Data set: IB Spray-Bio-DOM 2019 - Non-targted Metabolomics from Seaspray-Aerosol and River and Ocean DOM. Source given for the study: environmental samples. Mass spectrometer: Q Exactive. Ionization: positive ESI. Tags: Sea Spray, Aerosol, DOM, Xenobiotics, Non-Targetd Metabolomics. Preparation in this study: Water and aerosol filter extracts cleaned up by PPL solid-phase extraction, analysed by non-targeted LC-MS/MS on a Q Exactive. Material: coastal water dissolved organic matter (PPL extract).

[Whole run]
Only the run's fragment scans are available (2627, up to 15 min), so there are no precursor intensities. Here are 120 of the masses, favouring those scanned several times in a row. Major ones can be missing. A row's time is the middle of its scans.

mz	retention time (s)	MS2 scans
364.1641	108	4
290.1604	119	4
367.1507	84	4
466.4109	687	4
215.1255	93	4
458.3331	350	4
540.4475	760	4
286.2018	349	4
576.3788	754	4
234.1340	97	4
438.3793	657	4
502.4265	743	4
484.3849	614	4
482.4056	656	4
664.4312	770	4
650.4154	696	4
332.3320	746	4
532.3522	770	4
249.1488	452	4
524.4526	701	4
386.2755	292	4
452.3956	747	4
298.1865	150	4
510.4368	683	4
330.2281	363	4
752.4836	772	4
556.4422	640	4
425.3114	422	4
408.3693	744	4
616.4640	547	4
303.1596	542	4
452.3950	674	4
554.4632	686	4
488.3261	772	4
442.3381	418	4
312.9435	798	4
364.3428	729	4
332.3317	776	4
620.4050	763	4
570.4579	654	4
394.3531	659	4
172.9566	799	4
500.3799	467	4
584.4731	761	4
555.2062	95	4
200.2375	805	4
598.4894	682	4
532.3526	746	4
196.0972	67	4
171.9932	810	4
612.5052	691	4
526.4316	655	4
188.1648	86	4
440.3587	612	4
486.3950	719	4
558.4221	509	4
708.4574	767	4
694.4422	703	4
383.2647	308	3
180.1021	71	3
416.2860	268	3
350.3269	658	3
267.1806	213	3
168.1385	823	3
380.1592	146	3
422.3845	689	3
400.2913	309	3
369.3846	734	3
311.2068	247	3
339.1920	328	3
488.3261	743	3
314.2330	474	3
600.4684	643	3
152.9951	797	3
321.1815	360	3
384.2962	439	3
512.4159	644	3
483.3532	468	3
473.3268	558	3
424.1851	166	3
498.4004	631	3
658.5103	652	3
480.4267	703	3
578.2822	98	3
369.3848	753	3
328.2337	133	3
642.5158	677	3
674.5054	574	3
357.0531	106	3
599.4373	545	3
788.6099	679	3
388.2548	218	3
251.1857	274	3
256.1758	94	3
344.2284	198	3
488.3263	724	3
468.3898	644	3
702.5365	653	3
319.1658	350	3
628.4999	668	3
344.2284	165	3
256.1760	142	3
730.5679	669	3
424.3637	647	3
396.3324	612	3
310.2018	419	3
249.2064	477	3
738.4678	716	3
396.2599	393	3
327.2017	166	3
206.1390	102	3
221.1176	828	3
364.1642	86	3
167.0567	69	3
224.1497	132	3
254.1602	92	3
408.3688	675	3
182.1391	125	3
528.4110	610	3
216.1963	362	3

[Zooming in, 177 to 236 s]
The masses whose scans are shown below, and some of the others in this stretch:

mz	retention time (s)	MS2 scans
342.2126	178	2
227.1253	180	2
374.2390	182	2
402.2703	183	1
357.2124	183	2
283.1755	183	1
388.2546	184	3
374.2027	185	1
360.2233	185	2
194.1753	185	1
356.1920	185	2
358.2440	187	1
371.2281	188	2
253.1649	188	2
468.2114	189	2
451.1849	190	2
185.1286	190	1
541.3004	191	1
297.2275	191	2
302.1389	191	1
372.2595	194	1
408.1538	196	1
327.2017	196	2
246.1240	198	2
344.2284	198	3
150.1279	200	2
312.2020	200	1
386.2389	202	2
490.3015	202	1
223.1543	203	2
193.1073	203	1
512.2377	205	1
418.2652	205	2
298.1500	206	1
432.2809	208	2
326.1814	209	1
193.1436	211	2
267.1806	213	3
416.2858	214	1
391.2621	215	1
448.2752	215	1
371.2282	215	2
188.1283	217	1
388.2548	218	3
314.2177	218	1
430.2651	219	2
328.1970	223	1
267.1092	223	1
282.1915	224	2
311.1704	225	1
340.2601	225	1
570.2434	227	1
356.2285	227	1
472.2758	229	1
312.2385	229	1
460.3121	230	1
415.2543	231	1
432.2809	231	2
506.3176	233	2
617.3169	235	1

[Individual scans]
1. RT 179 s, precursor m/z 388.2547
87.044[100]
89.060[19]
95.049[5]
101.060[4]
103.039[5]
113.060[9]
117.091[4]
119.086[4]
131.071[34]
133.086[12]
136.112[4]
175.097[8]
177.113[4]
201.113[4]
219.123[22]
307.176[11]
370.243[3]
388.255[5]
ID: Tentatively Octaethylene glycol, OCCOCCOCCOCCOCCOCCOCCOCCO (C16H34O9, [M+NH4]+). Confidence 0.64. Likely class: Organooxygen compounds.
Ranked candidates for C16H34O9 [M+NH4]+: Octaethylene glycol, OCCOCCOCCOCCOCCOCCOCCOCCO (64%); none of these (36%)
Annotated peaks: 388.255 C16H38NO9+ (precursor); 307.176 C14H27O7+; 175.097 C8H15O4+; 131.071 C6H11O3+; 113.060 C6H9O2+; 103.039 C4H7O3+; 101.060 C5H9O2+; 95.049 C6H7O+; 89.060 C4H9O2+; 87.044 C4H7O2+

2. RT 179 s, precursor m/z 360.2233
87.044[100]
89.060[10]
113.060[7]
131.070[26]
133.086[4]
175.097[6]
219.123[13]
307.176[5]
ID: Ion formula C14H34NO9+; adduct and structure open. This ion alone may not settle the call. Confidence 0.92.
Annotated peaks: 307.176 C14H27O7+ (2 H2O + NH3 lost); 175.097 C8H15O4+; 131.070 C6H11O3+; 113.060 C6H9O2+; 89.060 C4H9O2+; 87.044 C4H7O2+

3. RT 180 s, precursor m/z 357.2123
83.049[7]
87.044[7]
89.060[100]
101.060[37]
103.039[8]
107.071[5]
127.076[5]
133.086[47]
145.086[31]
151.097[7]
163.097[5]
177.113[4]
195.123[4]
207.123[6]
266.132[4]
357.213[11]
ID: Ion C15H33O9+, likely [M+H]+ of C15H32O9; structure open. Confidence 0.99.
Ranked candidates for C15H32O9 [M+H]+: 1,3-bis[2-[2-(2-hydroxyethoxy)ethoxy]ethoxy]propan-2-ol, OCCOCCOCCOCC(O)COCCOCCOCCO (10%); OCCOCCOCCOCCOCC(O)COCCOCCO (in silico) (7%); none of these (83%)
Annotated peaks: 357.213 C15H33O9+ (precursor); 207.123 C9H19O5+; 195.123 C8H19O5+; 163.097 C7H15O4+; 151.097 C6H15O4+; 145.086 C7H13O3+; 127.076 C7H11O2+; 107.071 C4H11O3+; 103.039 C4H7O3+; 101.060 C5H9O2+; 89.060 C4H9O2+; 87.044 C4H7O2+; 83.049 C5H7O+

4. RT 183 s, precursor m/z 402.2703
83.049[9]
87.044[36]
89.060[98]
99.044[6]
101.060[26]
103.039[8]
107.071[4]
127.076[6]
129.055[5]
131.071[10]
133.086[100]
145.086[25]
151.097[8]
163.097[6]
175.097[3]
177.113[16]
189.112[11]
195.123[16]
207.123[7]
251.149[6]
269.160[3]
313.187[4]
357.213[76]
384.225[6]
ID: Ion C17H40NO9+, likely [M+NH4]+ of C17H36O9; structure open. Confidence 0.88.
Annotated peaks: 357.213 C15H33O9+ (C2H7N lost); 313.187 C13H29O8+ (C4H11NO lost); 207.123 C9H19O5+; 195.123 C8H19O5+; 189.112 C9H17O4+; 177.113 C8H17O4+; 163.097 C7H15O4+; 151.097 C6H15O4+; 145.086 C7H13O3+; 131.071 C6H11O3+; 129.055 C6H9O3+; 127.076 C7H11O2+; 103.039 C4H7O3+; 101.060 C5H9O2+; 99.044 C5H7O2+; 89.060 C4H9O2+; 87.044 C4H7O2+; 83.049 C5H7O+

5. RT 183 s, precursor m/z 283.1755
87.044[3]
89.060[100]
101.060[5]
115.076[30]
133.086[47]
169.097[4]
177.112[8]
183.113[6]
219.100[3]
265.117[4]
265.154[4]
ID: [M+H]+ of C12H26O7. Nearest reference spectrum Hexaethylene glycol, O(CCO)CCOCCOCCOCCOCCO; the fit is partial, so an isomer is as likely.
Annotated peaks: 177.112 C8H17O4+; 89.060 C4H9O2+; 87.044 C4H7O2+

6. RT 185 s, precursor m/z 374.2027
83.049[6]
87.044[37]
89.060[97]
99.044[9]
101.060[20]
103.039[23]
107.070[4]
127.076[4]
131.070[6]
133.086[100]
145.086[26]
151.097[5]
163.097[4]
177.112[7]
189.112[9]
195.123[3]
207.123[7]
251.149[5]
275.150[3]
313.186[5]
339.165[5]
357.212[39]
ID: Best ion formula, uncertain: C14H32NO10+. Confidence 0.61.
Annotated peaks: 339.165 C14H27O9+ (H2O + NH3 lost); 313.186 C13H29O8+ (CH3NO2 lost); 251.149 C11H23O6+; 207.123 C9H19O5+; 189.112 C9H17O4+; 177.112 C8H17O4+; 163.097 C7H15O4+; 151.097 C6H15O4+; 145.086 C7H13O3+; 131.070 C6H11O3+; 103.039 C4H7O3+; 101.060 C5H9O2+; 99.044 C5H7O2+; 89.060 C4H9O2+; 87.044 C4H7O2+; 83.049 C5H7O+

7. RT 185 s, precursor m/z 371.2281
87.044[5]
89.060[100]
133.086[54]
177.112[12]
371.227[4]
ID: Elutes with scan 1, and the two masses fit one molecule, C16H34O9, as [M+NH4]+ there and [M+H]+ here. So this ion is probably C16H35O9+.
Annotated peaks: 371.227 C16H35O9+ (precursor); 177.112 C8H17O4+; 89.060 C4H9O2+; 87.044 C4H7O2+

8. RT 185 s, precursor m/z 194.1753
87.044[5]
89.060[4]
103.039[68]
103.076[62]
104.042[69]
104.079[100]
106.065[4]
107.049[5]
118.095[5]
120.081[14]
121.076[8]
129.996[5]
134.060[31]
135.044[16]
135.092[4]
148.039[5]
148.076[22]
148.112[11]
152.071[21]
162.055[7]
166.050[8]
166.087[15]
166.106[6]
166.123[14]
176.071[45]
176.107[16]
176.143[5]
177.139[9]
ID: No formula scored well. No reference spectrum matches.

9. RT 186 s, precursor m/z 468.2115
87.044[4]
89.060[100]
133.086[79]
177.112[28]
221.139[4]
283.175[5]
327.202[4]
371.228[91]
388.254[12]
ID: Tentatively O=S(=O)(O)OCCOCCOCCOCCOCCOCCOCCOCCO (C16H34O12S, [M+NH4]+). Confidence 0.66. Likely class: Organic sulfuric acids and derivatives.
Ranked candidates for C16H34O12S [M+NH4]+: O=S(=O)(O)OCCOCCOCCOCCOCCOCCOCCOCCO (66%); none of these (34%)
Annotated peaks: 371.228 C16H35O9+ (H3NO3S lost); 327.202 C14H31O8+; 283.175 C12H27O7+; 221.139 C10H21O5+; 177.112 C8H17O4+; 89.060 C4H9O2+

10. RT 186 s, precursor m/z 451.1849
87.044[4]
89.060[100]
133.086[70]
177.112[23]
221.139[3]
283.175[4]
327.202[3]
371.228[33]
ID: Elutes with scan 9, and together they fit one molecule, C16H34O12S, as [M+NH4]+ there and [M+H]+ here. Tentatively O=S(=O)(O)OCCOCCOCCOCCOCCOCCOCCOCCO (C16H34O12S, [M+H]+). Confidence 0.52. Likely class: Organic sulfuric acids and derivatives.
Ranked candidates for C16H34O12S [M+H]+: O=S(=O)(O)OCCOCCOCCOCCOCCOCCOCCOCCO (52%); none of these (48%)
Annotated peaks: 371.228 C16H35O9+ (SO3 lost); 283.175 C12H27O7+; 177.112 C8H17O4+; 89.060 C4H9O2+

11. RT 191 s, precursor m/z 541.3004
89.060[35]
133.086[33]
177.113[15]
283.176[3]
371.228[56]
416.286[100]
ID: Fragments with one fitting formula: 89.060 C4H9O2+. Often a marker: 89.060 (polyethylene glycol unit); isomers are possible. No formula scored well. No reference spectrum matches.

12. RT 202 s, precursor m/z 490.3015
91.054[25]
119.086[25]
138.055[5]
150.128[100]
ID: Ranked ion formulas (unconfirmed): C24H44NO9+ 0.90. If right, neutral C24H40O9, [M+NH4]+. Under C24H44NO9+: assigned ions: 150.128 C10H16N+, 119.086 C9H11+, 91.054 C7H7+. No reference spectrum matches.

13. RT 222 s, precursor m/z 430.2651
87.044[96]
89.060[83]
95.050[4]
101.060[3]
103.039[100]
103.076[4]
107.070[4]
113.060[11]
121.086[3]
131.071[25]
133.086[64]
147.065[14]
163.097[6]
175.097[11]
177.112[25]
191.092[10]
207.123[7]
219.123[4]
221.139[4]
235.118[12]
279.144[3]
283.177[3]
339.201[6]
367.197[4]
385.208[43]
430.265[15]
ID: Tentatively CCOC(=O)COCCOCCOCCOCCOCCOCCOCCO (C18H36O10, [M+NH4]+). Confidence 0.58.
Ranked candidates for C18H36O10 [M+NH4]+: CCOC(=O)COCCOCCOCCOCCOCCOCCOCCO (58%); COC(=O)CCOCCOCCOCCOCCOCCOCCOCCO (5%); none of these (37%)
Annotated peaks: 430.265 C18H40NO10+ (precursor); 385.208 C16H33O10+ (C2H7N lost); 367.197 C16H31O9+; 339.201 C15H31O8+ (C3H9NO2 lost); 235.118 C10H19O6+; 219.123 C10H19O5+; 207.123 C9H19O5+; 191.092 C8H15O5+; 177.112 C8H17O4+; 175.097 C8H15O4+; 163.097 C7H15O4+; 147.065 C6H11O4+; 131.071 C6H11O3+; 113.060 C6H9O2+; 107.070 C4H11O3+; 103.039 C4H7O3+; 89.060 C4H9O2+; 87.044 C4H7O2+

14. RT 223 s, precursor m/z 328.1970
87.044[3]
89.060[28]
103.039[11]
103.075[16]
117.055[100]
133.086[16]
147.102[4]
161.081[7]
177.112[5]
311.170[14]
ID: [M+NH4]+ of C13H26O8, probably COC(=O)COCCOCCOCCOCCOCCO. Confidence 0.72. Likely class: Carboxylic acids and derivatives.
Ranked candidates for C13H26O8 [M+NH4]+: COC(=O)COCCOCCOCCOCCOCCO (72%); none of these (28%)
Annotated peaks: 311.170 C13H27O8+ (NH3 lost); 177.112 C8H17O4+; 161.081 C7H13O4+; 147.102 C7H15O3+; 117.055 C5H9O3+; 103.075 C5H11O2+; 103.039 C4H7O3+; 89.060 C4H9O2+

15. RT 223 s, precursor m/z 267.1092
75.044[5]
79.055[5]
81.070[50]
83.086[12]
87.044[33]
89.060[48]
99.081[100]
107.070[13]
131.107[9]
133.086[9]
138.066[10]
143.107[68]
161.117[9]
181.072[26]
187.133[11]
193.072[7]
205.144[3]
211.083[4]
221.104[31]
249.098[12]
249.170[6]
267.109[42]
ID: [M+H]+ of C11H14N4O4; probably 1-(3-carboxypropyl)-3,7-dimethylxanthine, Cn1cnc2c1c(=O)n(CCCC(=O)O)c(=O)n2C or a near isomer. Confidence 0.81. Likely class: Imidazopyrimidines.
Ranked candidates for C11H14N4O4 [M+H]+: 1-(3-carboxypropyl)-3,7-dimethylxanthine, Cn1cnc2c1c(=O)n(CCCC(=O)O)c(=O)n2C (30%); 1-(3-hydroperoxybut-3-enyl)-3,7-dimethylpurine-2,6-dione, C=C(CCn1c(=O)c2c(ncn2C)n(C)c1=O)OO (4%); none of these (66%)
Annotated peaks: 267.109 C11H15N4O4+ (precursor); 249.098 C11H13N4O3+ (H2O lost); 221.104 C10H13N4O2+ (CH2O2 lost); 211.083 C8H11N4O3+ (C3H4O lost); 193.072 C8H9N4O2+ (C3H6O2 lost); 181.072 C7H9N4O2+ (C4H6O2 lost); 143.107 C8H15O2+; 138.066 C6H8N3O+; 107.070 C4H11O3+; 99.081 C6H11O+; 89.060 C4H9O2+; 87.044 C4H7O2+; 83.086 C6H11+; 81.070 C6H9+; 79.055 C6H7+; 75.044 C3H7O2+

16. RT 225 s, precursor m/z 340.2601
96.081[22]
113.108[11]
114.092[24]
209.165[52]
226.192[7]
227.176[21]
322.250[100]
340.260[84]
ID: [M+H]+ of C18H33N3O3, probably O=C1CCCCCNC(=O)CCCCCNC(=O)CCCCCN1. Confidence 0.74.
Ranked candidates for C18H33N3O3 [M+H]+: O=C1CCCCCNC(=O)CCCCCNC(=O)CCCCCN1 (74%); none of these (26%)
Annotated peaks: 340.260 C18H34N3O3+ (precursor); 322.250 C18H32N3O2+ (H2O lost); 227.176 C12H23N2O2+; 226.192 C12H24N3O+; 209.165 C12H21N2O+; 114.092 C6H12NO+; 113.108 C6H13N2+; 96.081 C6H10N+

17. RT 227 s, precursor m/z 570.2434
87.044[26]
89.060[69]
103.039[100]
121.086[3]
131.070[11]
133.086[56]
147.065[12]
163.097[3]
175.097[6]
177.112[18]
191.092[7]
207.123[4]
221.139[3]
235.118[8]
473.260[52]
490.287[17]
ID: Neutral losses: SO3 to 490.287. Fragments with one fitting formula: 147.065 C6H11O4+, 131.070 C6H11O3+, 103.039 C4H7O3+, 89.060 C4H9O2+, 87.044 C4H7O2+. Often a marker: 89.060 (polyethylene glycol unit); isomers are possible. Ranked ion formulas (unconfirmed): C20H44NO15S+ 0.10. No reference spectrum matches.

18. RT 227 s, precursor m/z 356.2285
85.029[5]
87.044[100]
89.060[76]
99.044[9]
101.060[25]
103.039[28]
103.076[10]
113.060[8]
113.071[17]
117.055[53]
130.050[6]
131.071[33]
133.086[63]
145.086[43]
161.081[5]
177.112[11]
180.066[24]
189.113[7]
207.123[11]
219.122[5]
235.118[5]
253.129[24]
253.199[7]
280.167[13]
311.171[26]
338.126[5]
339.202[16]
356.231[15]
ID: Ion formula C15H34NO8+; adduct and structure open. Confidence 0.93.
Annotated peaks: 356.231 C15H34NO8+ (precursor); 339.202 C15H31O8+ (NH3 lost); 311.171 C13H27O8+ (C2H7N lost); 253.129 C10H21O7+; 207.123 C9H19O5+; 189.113 C9H17O4+; 180.066 C9H10NO3+; 177.112 C8H17O4+; 161.081 C7H13O4+; 145.086 C7H13O3+; 131.071 C6H11O3+; 117.055 C5H9O3+; 113.060 C6H9O2+; 103.076 C5H11O2+; 103.039 C4H7O3+; 101.060 C5H9O2+; 99.044 C5H7O2+; 89.060 C4H9O2+; 87.044 C4H7O2+; 85.029 C4H5O2+

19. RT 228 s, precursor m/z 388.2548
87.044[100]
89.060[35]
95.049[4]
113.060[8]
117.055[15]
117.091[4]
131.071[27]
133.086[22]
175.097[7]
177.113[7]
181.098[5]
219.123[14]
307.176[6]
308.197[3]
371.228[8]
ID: Tentatively COC(COCCOCCOCCOCCOCCOCCO)OC or a related isomer (C16H34O9, [M+NH4]+). Confidence 0.51. Likely class: Organooxygen compounds.
Annotated peaks: 371.228 C16H35O9+ (NH3 lost); 307.176 C14H27O7+; 177.113 C8H17O4+; 175.097 C8H15O4+; 131.071 C6H11O3+; 117.055 C5H9O3+; 113.060 C6H9O2+; 89.060 C4H9O2+; 87.044 C4H7O2+

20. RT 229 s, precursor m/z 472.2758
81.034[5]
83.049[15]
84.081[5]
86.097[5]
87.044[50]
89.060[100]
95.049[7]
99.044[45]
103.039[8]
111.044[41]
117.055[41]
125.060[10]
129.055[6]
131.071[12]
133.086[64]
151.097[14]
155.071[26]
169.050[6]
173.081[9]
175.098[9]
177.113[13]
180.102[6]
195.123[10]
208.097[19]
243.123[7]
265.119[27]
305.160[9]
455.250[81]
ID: Ion formula C20H42NO11+; adduct and structure open. Confidence 0.97.
Annotated peaks: 455.250 C20H39O11+ (NH3 lost); 243.123 C12H19O5+; 208.097 C11H14NO3+; 195.123 C8H19O5+; 180.102 C10H14NO2+; 177.113 C8H17O4+; 175.098 C8H15O4+; 173.081 C8H13O4+; 169.050 C8H9O4+; 155.071 C8H11O3+; 151.097 C6H15O4+; 131.071 C6H11O3+; 129.055 C6H9O3+; 125.060 C7H9O2+; 117.055 C5H9O3+; 111.044 C6H7O2+; 103.039 C4H7O3+; 99.044 C5H7O2+; 95.049 C6H7O+; 89.060 C4H9O2+; 87.044 C4H7O2+; 83.049 C5H7O+; 81.034 C5H5O+

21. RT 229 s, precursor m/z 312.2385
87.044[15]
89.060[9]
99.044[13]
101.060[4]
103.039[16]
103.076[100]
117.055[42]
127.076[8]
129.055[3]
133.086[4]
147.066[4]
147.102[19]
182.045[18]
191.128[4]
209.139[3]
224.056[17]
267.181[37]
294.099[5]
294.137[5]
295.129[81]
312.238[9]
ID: Ion C14H34NO6+, likely [M+NH4]+ of C14H30O6; structure open. Confidence 0.74.
Annotated peaks: 312.238 C14H34NO6+ (precursor); 267.181 C12H27O6+ (C2H7N lost); 147.102 C7H15O3+; 127.076 C7H11O2+; 117.055 C5H9O3+; 103.076 C5H11O2+; 103.039 C4H7O3+; 101.060 C5H9O2+; 99.044 C5H7O2+; 89.060 C4H9O2+; 87.044 C4H7O2+

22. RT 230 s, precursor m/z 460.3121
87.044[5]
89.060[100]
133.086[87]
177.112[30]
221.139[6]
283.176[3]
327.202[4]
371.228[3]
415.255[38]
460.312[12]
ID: Tentatively PEG-10EO, CCOCCOCCOCCOCCOCCOCCOCCOCCOCCO (C20H42O10, [M+NH4]+). Confidence 0.55. Likely class: Organooxygen compounds.
Ranked candidates for C20H42O10 [M+NH4]+: PEG-10EO, CCOCCOCCOCCOCCOCCOCCOCCOCCOCCO (55%); none of these (45%)
Annotated peaks: 460.312 C20H46NO10+ (precursor); 415.255 C18H39O10+ (C2H7N lost); 221.139 C10H21O5+; 177.112 C8H17O4+; 89.060 C4H9O2+; 87.044 C4H7O2+

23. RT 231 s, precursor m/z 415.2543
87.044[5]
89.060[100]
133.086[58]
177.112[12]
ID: Formula C18H38O10, ion [M+H]+. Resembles Nonaethylene glycol (OCCOCCOCCOCCOCCOCCOCCOCCOCCO) but not peak for peak; possibly an isomer.
Annotated peaks: 177.112 C8H17O4+; 89.060 C4H9O2+; 87.044 C4H7O2+

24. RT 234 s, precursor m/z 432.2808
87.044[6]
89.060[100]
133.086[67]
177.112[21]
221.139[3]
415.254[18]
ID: Comes out with scan 23, and together they fit one molecule, C18H38O10, as [M+H]+ there and [M+NH4]+ here. [M+NH4]+ of C18H38O10, probably Nonaethylene glycol, OCCOCCOCCOCCOCCOCCOCCOCCOCCO. Confidence 0.72.
Ranked candidates for C18H38O10 [M+NH4]+: Nonaethylene glycol, OCCOCCOCCOCCOCCOCCOCCOCCOCCO (72%); none of these (28%)
Annotated peaks: 415.254 C18H39O10+ (NH3 lost); 177.112 C8H17O4+; 89.060 C4H9O2+; 87.044 C4H7O2+

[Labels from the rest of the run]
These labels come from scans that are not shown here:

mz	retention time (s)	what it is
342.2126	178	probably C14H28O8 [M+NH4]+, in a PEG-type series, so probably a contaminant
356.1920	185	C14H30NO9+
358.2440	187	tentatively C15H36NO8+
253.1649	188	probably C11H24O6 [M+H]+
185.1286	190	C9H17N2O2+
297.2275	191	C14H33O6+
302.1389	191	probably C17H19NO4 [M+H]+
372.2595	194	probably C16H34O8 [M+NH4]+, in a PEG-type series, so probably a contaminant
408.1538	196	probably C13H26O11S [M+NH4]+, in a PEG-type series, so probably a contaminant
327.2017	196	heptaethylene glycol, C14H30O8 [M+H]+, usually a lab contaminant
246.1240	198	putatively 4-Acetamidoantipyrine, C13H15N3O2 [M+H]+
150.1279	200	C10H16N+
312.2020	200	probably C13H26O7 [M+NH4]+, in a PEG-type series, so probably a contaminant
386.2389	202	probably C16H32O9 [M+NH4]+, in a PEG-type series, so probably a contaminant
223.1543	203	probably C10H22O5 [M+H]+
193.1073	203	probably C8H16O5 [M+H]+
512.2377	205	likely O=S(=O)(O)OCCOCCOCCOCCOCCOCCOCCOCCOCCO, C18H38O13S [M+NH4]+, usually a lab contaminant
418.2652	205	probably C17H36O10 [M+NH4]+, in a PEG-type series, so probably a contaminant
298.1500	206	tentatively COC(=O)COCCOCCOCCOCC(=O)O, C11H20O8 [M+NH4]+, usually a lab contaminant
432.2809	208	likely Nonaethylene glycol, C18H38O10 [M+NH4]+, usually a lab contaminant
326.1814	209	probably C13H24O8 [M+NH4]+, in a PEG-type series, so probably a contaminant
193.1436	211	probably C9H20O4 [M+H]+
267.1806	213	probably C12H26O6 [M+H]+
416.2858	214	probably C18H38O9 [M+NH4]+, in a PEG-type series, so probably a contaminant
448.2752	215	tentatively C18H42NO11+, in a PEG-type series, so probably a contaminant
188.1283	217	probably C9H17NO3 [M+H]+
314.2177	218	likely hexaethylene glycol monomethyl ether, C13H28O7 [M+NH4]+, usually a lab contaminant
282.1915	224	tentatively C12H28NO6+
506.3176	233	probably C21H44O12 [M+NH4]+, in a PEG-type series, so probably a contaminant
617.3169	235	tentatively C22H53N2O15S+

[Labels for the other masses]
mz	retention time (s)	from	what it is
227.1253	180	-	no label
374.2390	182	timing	probably [M+NH4]+ of the molecule that gives 357.2124 (C15H32O9)
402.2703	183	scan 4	probably C17H36O9 [M+NH4]+
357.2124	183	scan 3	probably C15H32O9 [M+H]+
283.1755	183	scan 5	tentatively Hexaethylene glycol or an isomer, C12H26O7 [M+H]+, usually a lab contaminant
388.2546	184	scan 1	tentatively Octaethylene glycol, C16H34O9 [M+NH4]+, usually a lab contaminant
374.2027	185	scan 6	tentatively C14H32NO10+
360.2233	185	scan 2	probably C14H34NO9+
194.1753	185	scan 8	no label
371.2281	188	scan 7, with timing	probably [M+H]+ of the molecule that gives 388.2546 (tentatively Octaethylene glycol), usually a lab contaminant
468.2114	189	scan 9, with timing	probably [M+NH4]+ of the molecule that gives 451.1849 (tentatively O=S(=O)(O)OCCOCCOCCOCCOCCOCCOCCOCCO), usually a lab contaminant
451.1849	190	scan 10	tentatively O=S(=O)(O)OCCOCCOCCOCCOCCOCCOCCOCCO, C16H34O12S [M+H]+, usually a lab contaminant
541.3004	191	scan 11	no label
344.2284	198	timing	probably [M+NH4]+ of the molecule that gives 327.2017 (heptaethylene glycol), usually a lab contaminant
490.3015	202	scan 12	no label
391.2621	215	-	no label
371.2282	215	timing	probably [M+H]+ of the molecule that gives 388.2548 (tentatively COC(COCCOCCOCCOCCOCCOCCO)OC or an isomer), usually a lab contaminant
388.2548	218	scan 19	tentatively COC(COCCOCCOCCOCCOCCOCCO)OC or an isomer, C16H34O9 [M+NH4]+, usually a lab contaminant
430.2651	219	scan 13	tentatively CCOC(=O)COCCOCCOCCOCCOCCOCCOCCO, C18H36O10 [M+NH4]+, usually a lab contaminant
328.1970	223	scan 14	likely COC(=O)COCCOCCOCCOCCOCCO, C13H26O8 [M+NH4]+, usually a lab contaminant
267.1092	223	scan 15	likely 1-(3-carboxypropyl)-3,7-dimethylxanthine or an isomer, C11H14N4O4 [M+H]+
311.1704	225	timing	probably [M+H]+ of the molecule that gives 328.1970 (likely COC(=O)COCCOCCOCCOCCOCCO), usually a lab contaminant
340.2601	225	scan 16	likely O=C1CCCCCNC(=O)CCCCCNC(=O)CCCCCN1, C18H33N3O3 [M+H]+, usually a lab contaminant
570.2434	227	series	likely a PEG-type polymer or detergent, in a series 44.026 Da apart in neutral mass
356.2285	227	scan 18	C15H34NO8+, in a PEG-type series, so probably a contaminant
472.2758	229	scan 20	C20H42NO11+, in a PEG-type series, so probably a contaminant
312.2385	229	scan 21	probably C14H30O6 [M+NH4]+
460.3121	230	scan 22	tentatively PEG-10EO, C20H42O10 [M+NH4]+, usually a lab contaminant
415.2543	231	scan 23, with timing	probably [M+H]+ of the molecule that gives 432.2809 (likely Nonaethylene glycol), usually a lab contaminant
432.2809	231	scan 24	likely Nonaethylene glycol, C18H38O10 [M+NH4]+, usually a lab contaminant

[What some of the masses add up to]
- At 183 s, 2 masses probably come from one molecule, C15H32O9: 357.2124 [M+H]+ and 374.2390 [M+NH4]+.
- At 184 s, 2 masses probably come from one molecule, tentatively Octaethylene glycol (C16H34O9), usually a lab contaminant: 388.2546 [M+NH4]+ and 371.2281 [M+H]+.
- At 190 s, 2 masses probably come from one molecule, tentatively O=S(=O)(O)OCCOCCOCCOCCOCCOCCOCCOCCO (C16H34O12S), usually a lab contaminant: 451.1849 [M+H]+ and 468.2114 [M+NH4]+.
- At 196 s, 2 masses probably come from one molecule, heptaethylene glycol (C14H30O8), usually a lab contaminant: 327.2017 [M+H]+ and 344.2284 [M+NH4]+.
- At 218 s, 2 masses probably come from one molecule, tentatively COC(COCCOCCOCCOCCOCCOCCO)OC or an isomer (C16H34O9), usually a lab contaminant: 388.2548 [M+NH4]+ and 371.2282 [M+H]+.
- At 223 s, 2 masses probably come from one molecule, likely COC(=O)COCCOCCOCCOCCOCCO (C13H26O8), usually a lab contaminant: 328.1970 [M+NH4]+ and 311.1704 [M+H]+.
- At 231 s, 2 masses probably come from one molecule, likely Nonaethylene glycol (C18H38O10), usually a lab contaminant: 432.2809 [M+NH4]+ and 415.2543 [M+H]+.